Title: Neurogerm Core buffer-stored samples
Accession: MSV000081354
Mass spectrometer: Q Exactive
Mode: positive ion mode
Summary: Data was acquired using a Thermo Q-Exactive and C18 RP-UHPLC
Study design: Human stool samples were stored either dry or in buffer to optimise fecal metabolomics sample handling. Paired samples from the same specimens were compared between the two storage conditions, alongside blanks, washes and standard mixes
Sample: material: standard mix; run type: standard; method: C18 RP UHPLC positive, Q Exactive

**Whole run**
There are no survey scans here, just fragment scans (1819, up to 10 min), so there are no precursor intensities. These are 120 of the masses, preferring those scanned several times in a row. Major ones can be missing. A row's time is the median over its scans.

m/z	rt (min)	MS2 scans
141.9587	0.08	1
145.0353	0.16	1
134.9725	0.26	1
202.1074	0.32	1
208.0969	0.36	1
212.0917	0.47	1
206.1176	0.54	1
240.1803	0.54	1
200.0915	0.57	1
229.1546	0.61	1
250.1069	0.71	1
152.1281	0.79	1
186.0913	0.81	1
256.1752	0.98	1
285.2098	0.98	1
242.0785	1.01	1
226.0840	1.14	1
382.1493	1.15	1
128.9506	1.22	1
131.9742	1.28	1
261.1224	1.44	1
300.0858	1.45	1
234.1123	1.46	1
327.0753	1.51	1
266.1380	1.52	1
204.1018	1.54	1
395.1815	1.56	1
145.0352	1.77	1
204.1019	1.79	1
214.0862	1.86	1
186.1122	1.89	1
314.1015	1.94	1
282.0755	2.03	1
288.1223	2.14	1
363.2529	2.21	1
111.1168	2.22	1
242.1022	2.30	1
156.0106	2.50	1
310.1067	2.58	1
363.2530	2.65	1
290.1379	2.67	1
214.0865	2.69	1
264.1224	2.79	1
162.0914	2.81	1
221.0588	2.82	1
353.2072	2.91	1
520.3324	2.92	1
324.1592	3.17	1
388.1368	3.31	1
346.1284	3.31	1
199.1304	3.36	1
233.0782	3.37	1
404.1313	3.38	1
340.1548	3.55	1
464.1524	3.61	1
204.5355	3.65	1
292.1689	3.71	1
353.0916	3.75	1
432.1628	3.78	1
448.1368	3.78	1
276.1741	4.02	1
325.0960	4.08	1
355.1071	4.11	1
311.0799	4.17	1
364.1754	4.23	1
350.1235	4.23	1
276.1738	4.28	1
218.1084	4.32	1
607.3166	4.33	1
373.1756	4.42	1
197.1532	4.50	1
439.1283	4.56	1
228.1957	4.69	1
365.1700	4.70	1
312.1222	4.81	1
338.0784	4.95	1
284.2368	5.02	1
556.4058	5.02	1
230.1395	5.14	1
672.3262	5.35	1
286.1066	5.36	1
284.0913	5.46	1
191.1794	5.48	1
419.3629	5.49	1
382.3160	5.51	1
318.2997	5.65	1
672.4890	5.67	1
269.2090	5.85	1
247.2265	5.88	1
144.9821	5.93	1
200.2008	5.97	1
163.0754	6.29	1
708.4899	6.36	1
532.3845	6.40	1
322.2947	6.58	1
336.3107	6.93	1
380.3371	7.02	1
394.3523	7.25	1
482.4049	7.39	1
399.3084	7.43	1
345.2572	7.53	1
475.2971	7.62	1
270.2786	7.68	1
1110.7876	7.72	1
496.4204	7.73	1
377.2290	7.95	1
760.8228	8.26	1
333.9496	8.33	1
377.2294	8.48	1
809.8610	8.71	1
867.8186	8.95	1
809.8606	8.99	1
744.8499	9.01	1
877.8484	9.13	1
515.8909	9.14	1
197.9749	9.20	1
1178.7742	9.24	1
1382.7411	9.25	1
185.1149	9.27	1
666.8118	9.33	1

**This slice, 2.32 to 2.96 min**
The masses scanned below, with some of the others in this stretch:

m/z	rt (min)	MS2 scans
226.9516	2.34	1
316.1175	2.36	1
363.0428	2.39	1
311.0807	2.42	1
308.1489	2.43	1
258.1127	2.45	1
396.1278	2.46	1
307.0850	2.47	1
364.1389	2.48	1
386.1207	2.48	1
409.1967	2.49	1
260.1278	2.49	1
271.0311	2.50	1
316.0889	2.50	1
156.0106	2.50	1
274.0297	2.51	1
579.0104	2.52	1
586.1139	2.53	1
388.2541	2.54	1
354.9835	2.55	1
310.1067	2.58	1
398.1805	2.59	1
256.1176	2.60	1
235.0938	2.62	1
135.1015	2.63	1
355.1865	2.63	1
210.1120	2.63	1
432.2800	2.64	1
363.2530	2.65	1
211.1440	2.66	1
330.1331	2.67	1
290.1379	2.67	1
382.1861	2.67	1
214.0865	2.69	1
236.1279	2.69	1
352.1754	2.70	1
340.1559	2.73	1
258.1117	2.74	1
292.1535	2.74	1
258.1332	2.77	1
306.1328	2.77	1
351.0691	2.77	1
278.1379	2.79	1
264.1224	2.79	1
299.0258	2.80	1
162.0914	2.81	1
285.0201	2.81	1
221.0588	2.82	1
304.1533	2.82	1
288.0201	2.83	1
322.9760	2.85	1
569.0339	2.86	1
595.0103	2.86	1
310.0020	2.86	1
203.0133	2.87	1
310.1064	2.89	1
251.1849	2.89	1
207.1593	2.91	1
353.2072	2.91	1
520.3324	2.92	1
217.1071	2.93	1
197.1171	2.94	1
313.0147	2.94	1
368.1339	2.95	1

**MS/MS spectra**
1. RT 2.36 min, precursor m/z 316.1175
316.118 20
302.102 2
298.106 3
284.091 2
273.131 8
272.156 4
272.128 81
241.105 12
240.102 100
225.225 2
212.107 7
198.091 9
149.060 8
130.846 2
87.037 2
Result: Best ion formula, uncertain: C17H18NO5+.

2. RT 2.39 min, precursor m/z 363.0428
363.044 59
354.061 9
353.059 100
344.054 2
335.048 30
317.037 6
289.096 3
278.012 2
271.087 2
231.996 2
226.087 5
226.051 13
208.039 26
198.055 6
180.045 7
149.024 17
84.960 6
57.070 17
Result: Mass differences fit CO to 335.048. Small ions: 57.070 C4H9+.

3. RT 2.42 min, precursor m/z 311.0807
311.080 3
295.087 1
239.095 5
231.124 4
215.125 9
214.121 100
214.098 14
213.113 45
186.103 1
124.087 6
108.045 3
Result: Formula candidates: C12H15N4O4S+ 0.60; C11H21O6P2+ 0.17. If right, neutral C12H14N4O4S, [M+H]+.

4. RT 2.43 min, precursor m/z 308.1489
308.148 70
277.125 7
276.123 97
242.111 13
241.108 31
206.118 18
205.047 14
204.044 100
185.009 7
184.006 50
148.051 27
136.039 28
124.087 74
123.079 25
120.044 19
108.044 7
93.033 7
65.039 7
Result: Mass differences fit CH4O to 276.123. Best ion formula, uncertain: C16H22NO5+. A better scan would help confirm this.

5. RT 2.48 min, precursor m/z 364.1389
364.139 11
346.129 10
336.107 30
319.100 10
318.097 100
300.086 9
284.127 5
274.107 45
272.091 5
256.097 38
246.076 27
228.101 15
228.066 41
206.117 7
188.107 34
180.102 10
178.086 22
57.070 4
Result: Ion C18H22NO7+, likely [M+H]+ of C18H21NO7; structure open.

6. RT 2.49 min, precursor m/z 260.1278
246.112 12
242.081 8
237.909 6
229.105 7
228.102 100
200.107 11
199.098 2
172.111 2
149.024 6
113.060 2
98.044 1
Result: Ion C15H18NO3+, likely [M+H]+ of C15H17NO3; structure open.

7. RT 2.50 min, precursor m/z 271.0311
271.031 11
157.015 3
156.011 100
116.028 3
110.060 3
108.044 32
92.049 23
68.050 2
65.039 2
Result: C9H10N4O2S2, seen as [M+H]+. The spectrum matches sulfamethizole, Cc1nnc(NS(=O)(=O)c2ccc(N)cc2)s1 (MSI level 2).

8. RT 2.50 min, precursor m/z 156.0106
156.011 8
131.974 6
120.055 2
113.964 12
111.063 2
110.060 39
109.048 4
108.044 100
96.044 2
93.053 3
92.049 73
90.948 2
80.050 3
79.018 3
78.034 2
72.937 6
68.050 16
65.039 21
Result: Best structure, with high confidence: Sulfanilic acid, Nc1ccc(S(=O)(=O)O)cc1 (C6H7NO3S, [M+H-H2O]+). Class: Benzene and substituted derivatives.
Structure candidates for C6H7NO3S [M+H-H2O]+, most likely first: Sulfanilic acid, Nc1ccc(S(=O)(=O)O)cc1, p=98%; something else, p=2%

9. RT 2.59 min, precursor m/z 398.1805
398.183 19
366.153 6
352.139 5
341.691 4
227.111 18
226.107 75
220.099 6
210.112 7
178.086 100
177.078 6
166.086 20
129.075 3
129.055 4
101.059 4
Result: Formula candidates: C19H28NO8+ 0.69. If right, neutral C19H24O8, [M+NH4]+.

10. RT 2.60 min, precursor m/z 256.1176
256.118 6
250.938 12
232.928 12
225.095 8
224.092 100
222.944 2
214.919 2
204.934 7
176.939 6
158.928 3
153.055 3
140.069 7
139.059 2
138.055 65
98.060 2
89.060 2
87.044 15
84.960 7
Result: Ion C12H18NO5+, likely [M+H]+ of C12H17NO5; structure open.

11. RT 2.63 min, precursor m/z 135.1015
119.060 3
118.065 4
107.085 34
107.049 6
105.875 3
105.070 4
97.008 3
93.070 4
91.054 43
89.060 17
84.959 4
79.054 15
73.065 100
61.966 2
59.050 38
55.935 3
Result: Ion C6H15O3+, likely [M+H]+ of C6H14O3; structure open. Class: Organooxygen compounds.
Structure candidates for C6H14O3 [M+H]+, most likely first: 2-(2-Ethoxyethoxy)ethanol, CCOCCOCCO, p=39%; something else, p=61%

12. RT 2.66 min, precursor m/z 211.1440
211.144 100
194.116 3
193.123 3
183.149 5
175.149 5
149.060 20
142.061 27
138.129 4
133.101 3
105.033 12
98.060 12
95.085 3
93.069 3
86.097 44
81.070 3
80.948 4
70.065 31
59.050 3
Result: Ion C11H19N2O2+, likely [M+H]+ of C11H18N2O2; structure open. Class: Carboxylic acids and derivatives.
Structure candidates for C11H18N2O2 [M+H]+, most likely first: Cyclo(proline-leucine), CC(C)CC1NC(=O)C2CCCN2C1=O, p=44%; CC(C)CC1C(=O)NC2CCCN2C1=O, p=9%; something else, p=47%

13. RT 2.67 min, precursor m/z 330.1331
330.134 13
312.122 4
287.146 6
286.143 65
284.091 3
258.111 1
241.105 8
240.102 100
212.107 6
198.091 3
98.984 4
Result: Mass differences fit CO2 to 286.143. Ion C18H20NO5+, likely [M+H]+ of C18H19NO5; structure open.

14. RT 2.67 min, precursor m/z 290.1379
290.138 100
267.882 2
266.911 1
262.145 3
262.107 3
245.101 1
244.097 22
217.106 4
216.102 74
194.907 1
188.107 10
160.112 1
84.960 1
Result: Ion C16H20NO4+, likely [M+H]+ of C16H19NO4; structure open.

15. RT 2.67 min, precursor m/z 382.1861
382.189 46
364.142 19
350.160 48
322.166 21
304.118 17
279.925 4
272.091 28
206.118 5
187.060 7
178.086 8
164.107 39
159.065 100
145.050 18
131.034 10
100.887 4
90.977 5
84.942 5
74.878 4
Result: Mass differences fit CH4O to 350.160, C2H4O2 to 322.166. Formula candidates: C19H28NO7+ 0.49.

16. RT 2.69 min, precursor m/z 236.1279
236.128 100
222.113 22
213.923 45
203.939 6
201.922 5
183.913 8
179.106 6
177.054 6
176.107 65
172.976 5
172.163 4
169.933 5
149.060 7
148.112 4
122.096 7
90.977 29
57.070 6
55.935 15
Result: Mass differences fit C2H4O2 to 176.107. Ion C13H18NO3+, likely [M+H]+ of C13H17NO3; structure open.

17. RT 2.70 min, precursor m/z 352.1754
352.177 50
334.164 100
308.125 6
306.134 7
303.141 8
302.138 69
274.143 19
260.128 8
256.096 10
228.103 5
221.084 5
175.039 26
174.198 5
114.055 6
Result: Ion C18H26NO6+, likely [M+H]+ of C18H25NO6; structure open.

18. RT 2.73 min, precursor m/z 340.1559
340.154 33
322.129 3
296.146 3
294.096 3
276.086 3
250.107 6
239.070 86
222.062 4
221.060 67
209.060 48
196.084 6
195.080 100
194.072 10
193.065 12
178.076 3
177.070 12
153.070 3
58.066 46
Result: The ion is C20H22NO4+.

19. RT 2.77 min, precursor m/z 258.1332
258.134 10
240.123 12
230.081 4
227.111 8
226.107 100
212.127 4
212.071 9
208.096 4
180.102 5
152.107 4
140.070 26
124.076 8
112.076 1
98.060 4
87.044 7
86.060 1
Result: Ion C12H20NO5+, likely [M+H]+ of C12H19NO5; structure open.

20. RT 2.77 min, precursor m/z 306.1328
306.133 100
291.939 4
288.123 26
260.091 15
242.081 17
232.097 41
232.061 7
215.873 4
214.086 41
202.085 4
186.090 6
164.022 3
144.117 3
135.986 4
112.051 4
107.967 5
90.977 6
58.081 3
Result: Ion C16H20NO5+, likely [M+H]+ of C16H19NO5; structure open.

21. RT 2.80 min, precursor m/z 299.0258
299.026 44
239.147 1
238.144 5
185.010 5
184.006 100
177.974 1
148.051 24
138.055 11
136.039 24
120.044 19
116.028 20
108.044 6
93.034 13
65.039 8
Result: Level 3: related to the [M+H]+ ion of sulfamethizole, Cc1nnc(NS(=O)(=O)c2ccc(N)cc2)s1, with +CO (+27.9949 Da). (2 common, 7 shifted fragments) That gives C10H10N4O3S2 ([M+H]+). Treat the relationship as a lead only.

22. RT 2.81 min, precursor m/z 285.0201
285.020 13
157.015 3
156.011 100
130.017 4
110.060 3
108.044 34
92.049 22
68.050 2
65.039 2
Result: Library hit: Sulfachloropyridazine; C10H9ClN4O2S; [M+H]+; Nc1ccc(S(=O)(=O)Nc2ccc(Cl)nn2)cc1.

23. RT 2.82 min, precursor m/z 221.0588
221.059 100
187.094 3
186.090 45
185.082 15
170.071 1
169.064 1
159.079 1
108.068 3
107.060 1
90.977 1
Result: Ion C10H10ClN4+, likely [M+H]+ of C10H9ClN4; structure open.
Structure candidates for C10H9ClN4 [M+H]+, most likely first: 4-N-(6-chloropyridazin-3-yl)benzene-1,4-diamine, Nc1ccc(Nc2ccc(Cl)nn2)cc1, p=15%; 4-N-(5-chloropyrimidin-2-yl)benzene-1,4-diamine, Nc1ccc(Nc2ncc(Cl)cn2)cc1, p=4%; Nc1ccc(Nc2nccc(Cl)n2)cc1 (in silico), p=3%; something else, p=78%

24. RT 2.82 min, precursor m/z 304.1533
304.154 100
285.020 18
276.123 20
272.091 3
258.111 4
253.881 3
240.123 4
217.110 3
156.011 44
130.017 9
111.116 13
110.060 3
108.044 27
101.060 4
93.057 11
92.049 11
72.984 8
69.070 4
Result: Mass differences fit C2H4 to 276.123. Ion C17H22NO4+, likely [M+H]+ of C17H21NO4; structure open. A better scan would help confirm this.
Structure candidates for C17H21NO4 [M+H]+, most likely first: CCOC(=O)CC1=NC(C)(C)Cc2cc3c(cc21)OCCO3, p=31%; something else, p=69%

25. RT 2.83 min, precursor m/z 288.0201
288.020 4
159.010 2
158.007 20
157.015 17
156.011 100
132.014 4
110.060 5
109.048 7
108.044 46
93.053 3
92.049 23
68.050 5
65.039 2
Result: Tentatively Cc1onc(NS(=O)(=O)c2ccc(N)cc2)c1Cl (C10H10ClN3O3S, [M+H]+).
Structure candidates for C10H10ClN3O3S [M+H]+, most likely first: Cc1onc(NS(=O)(=O)c2ccc(N)cc2)c1Cl, p=67%; something else, p=33%

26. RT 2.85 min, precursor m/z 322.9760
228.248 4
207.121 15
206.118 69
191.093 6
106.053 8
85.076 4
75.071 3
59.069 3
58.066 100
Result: Comes out with scan 22, and the two masses fit one molecule, C10H9ClN4O2S, as [M+H]+ there and [M+K]+ here. The ion is then C10H9ClKN4O2S+.

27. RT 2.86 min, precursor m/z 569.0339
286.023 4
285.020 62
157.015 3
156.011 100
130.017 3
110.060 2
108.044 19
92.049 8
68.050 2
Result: Comes out with scan 22, and together they fit one molecule, C10H9ClN4O2S, as [M+H]+ there and [2M+H]+ here. So this ion is probably C20H19Cl2N8O4S2+.

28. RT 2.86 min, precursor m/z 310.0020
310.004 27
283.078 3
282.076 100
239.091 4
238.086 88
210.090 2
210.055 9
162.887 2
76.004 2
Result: Appears at about the same time as scan 25, and together they fit one molecule, C10H10ClN3O3S, as [M+H]+ there and [M+Na]+ here. That would make the ion C10H10ClN3NaO3S+.

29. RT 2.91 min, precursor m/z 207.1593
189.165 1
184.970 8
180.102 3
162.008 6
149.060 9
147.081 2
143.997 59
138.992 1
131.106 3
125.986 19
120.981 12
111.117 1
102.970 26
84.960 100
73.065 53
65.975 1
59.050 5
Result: Ion C10H23O4+, likely [M+H]+ of C10H22O4; structure open. Some main peaks are unassigned, so the spectrum may be mixed.

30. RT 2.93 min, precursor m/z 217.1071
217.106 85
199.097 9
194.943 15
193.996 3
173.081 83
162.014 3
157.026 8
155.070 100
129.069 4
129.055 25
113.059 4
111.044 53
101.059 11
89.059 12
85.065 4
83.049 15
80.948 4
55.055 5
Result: The ion is C10H17O5+.

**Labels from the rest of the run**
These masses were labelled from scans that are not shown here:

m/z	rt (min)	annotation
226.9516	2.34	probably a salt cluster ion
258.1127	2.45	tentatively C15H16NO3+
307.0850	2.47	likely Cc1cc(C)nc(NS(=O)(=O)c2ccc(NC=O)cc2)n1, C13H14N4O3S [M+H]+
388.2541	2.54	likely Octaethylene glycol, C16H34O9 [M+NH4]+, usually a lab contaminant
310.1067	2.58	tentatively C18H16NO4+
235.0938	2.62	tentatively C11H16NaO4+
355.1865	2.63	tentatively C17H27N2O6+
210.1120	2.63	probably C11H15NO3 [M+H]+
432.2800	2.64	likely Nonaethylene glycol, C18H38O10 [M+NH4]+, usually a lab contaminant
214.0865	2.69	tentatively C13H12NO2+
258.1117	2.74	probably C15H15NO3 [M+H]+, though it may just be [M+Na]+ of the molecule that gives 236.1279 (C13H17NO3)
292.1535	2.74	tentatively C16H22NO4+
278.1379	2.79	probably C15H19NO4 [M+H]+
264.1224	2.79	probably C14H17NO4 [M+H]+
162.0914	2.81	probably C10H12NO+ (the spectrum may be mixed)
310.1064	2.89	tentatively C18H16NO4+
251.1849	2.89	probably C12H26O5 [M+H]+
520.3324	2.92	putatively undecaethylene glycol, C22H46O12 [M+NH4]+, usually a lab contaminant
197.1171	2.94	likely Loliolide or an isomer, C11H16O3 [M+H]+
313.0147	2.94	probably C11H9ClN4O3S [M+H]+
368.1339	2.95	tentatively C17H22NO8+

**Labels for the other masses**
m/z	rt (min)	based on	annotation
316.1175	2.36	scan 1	tentatively C17H18NO5+
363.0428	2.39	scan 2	unknown
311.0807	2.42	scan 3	unknown
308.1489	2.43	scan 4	tentatively C16H22NO5+
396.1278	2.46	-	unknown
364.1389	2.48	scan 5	probably C18H21NO7 [M+H]+
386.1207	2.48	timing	probably [M+Na]+ of the molecule that gives 364.1389 (C18H21NO7)
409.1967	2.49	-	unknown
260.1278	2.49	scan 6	probably C15H17NO3 [M+H]+
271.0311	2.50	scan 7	putatively sulfamethizole, C9H10N4O2S2 [M+H]+, often an added standard
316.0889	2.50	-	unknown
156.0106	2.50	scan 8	Sulfanilic acid, C6H7NO3S [M+H-H2O]+, usually a lab contaminant
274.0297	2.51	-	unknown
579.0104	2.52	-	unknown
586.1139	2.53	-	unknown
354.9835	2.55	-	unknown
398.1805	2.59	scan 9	unknown
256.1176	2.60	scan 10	probably C12H17NO5 [M+H]+
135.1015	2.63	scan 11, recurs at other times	probably C6H14O3 [M+H]+ (perhaps background, or a peak's tail)
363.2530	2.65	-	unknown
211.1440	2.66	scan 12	probably C11H18N2O2 [M+H]+
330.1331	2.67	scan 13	probably C18H19NO5 [M+H]+
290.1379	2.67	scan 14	probably C16H19NO4 [M+H]+
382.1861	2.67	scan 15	unknown
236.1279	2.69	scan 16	probably C13H17NO3 [M+H]+
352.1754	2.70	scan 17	probably C18H25NO6 [M+H]+
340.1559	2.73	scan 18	C20H22NO4+
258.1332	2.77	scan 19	probably C12H19NO5 [M+H]+
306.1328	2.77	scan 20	probably C16H19NO5 [M+H]+
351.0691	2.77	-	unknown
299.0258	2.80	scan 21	probably C10H10N4O3S2 [M+H]+
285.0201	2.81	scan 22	putatively Sulfachloropyridazine, C10H9ClN4O2S [M+H]+, often an added standard
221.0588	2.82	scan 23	probably C10H9ClN4 [M+H]+
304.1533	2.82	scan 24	probably C17H21NO4 [M+H]+
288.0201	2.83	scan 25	tentatively Cc1onc(NS(=O)(=O)c2ccc(N)cc2)c1Cl, C10H10ClN3O3S [M+H]+, often an added standard
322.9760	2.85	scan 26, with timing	probably [M+K]+ of the molecule that gives 285.0201 (putatively Sulfachloropyridazine), often an added standard
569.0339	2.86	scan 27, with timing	probably [2M+H]+ of the molecule that gives 285.0201 (putatively Sulfachloropyridazine), often an added standard
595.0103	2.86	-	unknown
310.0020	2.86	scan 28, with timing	probably [M+Na]+ of the molecule that gives 288.0201 (tentatively Cc1onc(NS(=O)(=O)c2ccc(N)cc2)c1Cl), often an added standard
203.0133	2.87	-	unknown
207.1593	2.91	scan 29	probably C10H22O4 [M+H]+ (the spectrum may be mixed)
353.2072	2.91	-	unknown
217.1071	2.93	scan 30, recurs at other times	C10H17O5+ (perhaps background, or a peak's tail)

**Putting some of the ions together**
- At 2.48 min, 2 masses probably come from one molecule, C18H21NO7: 364.1389 [M+H]+ and 386.1207 [M+Na]+.
- At 2.81 min, 3 masses probably come from one molecule, putatively Sulfachloropyridazine (C10H9ClN4O2S), often an added standard: 285.0201 [M+H]+, 322.9760 [M+K]+ and 569.0339 [2M+H]+.
- At 2.83 min, 2 masses probably come from one molecule, tentatively Cc1onc(NS(=O)(=O)c2ccc(N)cc2)c1Cl (C10H10ClN3O3S), often an added standard: 288.0201 [M+H]+ and 310.0020 [M+Na]+.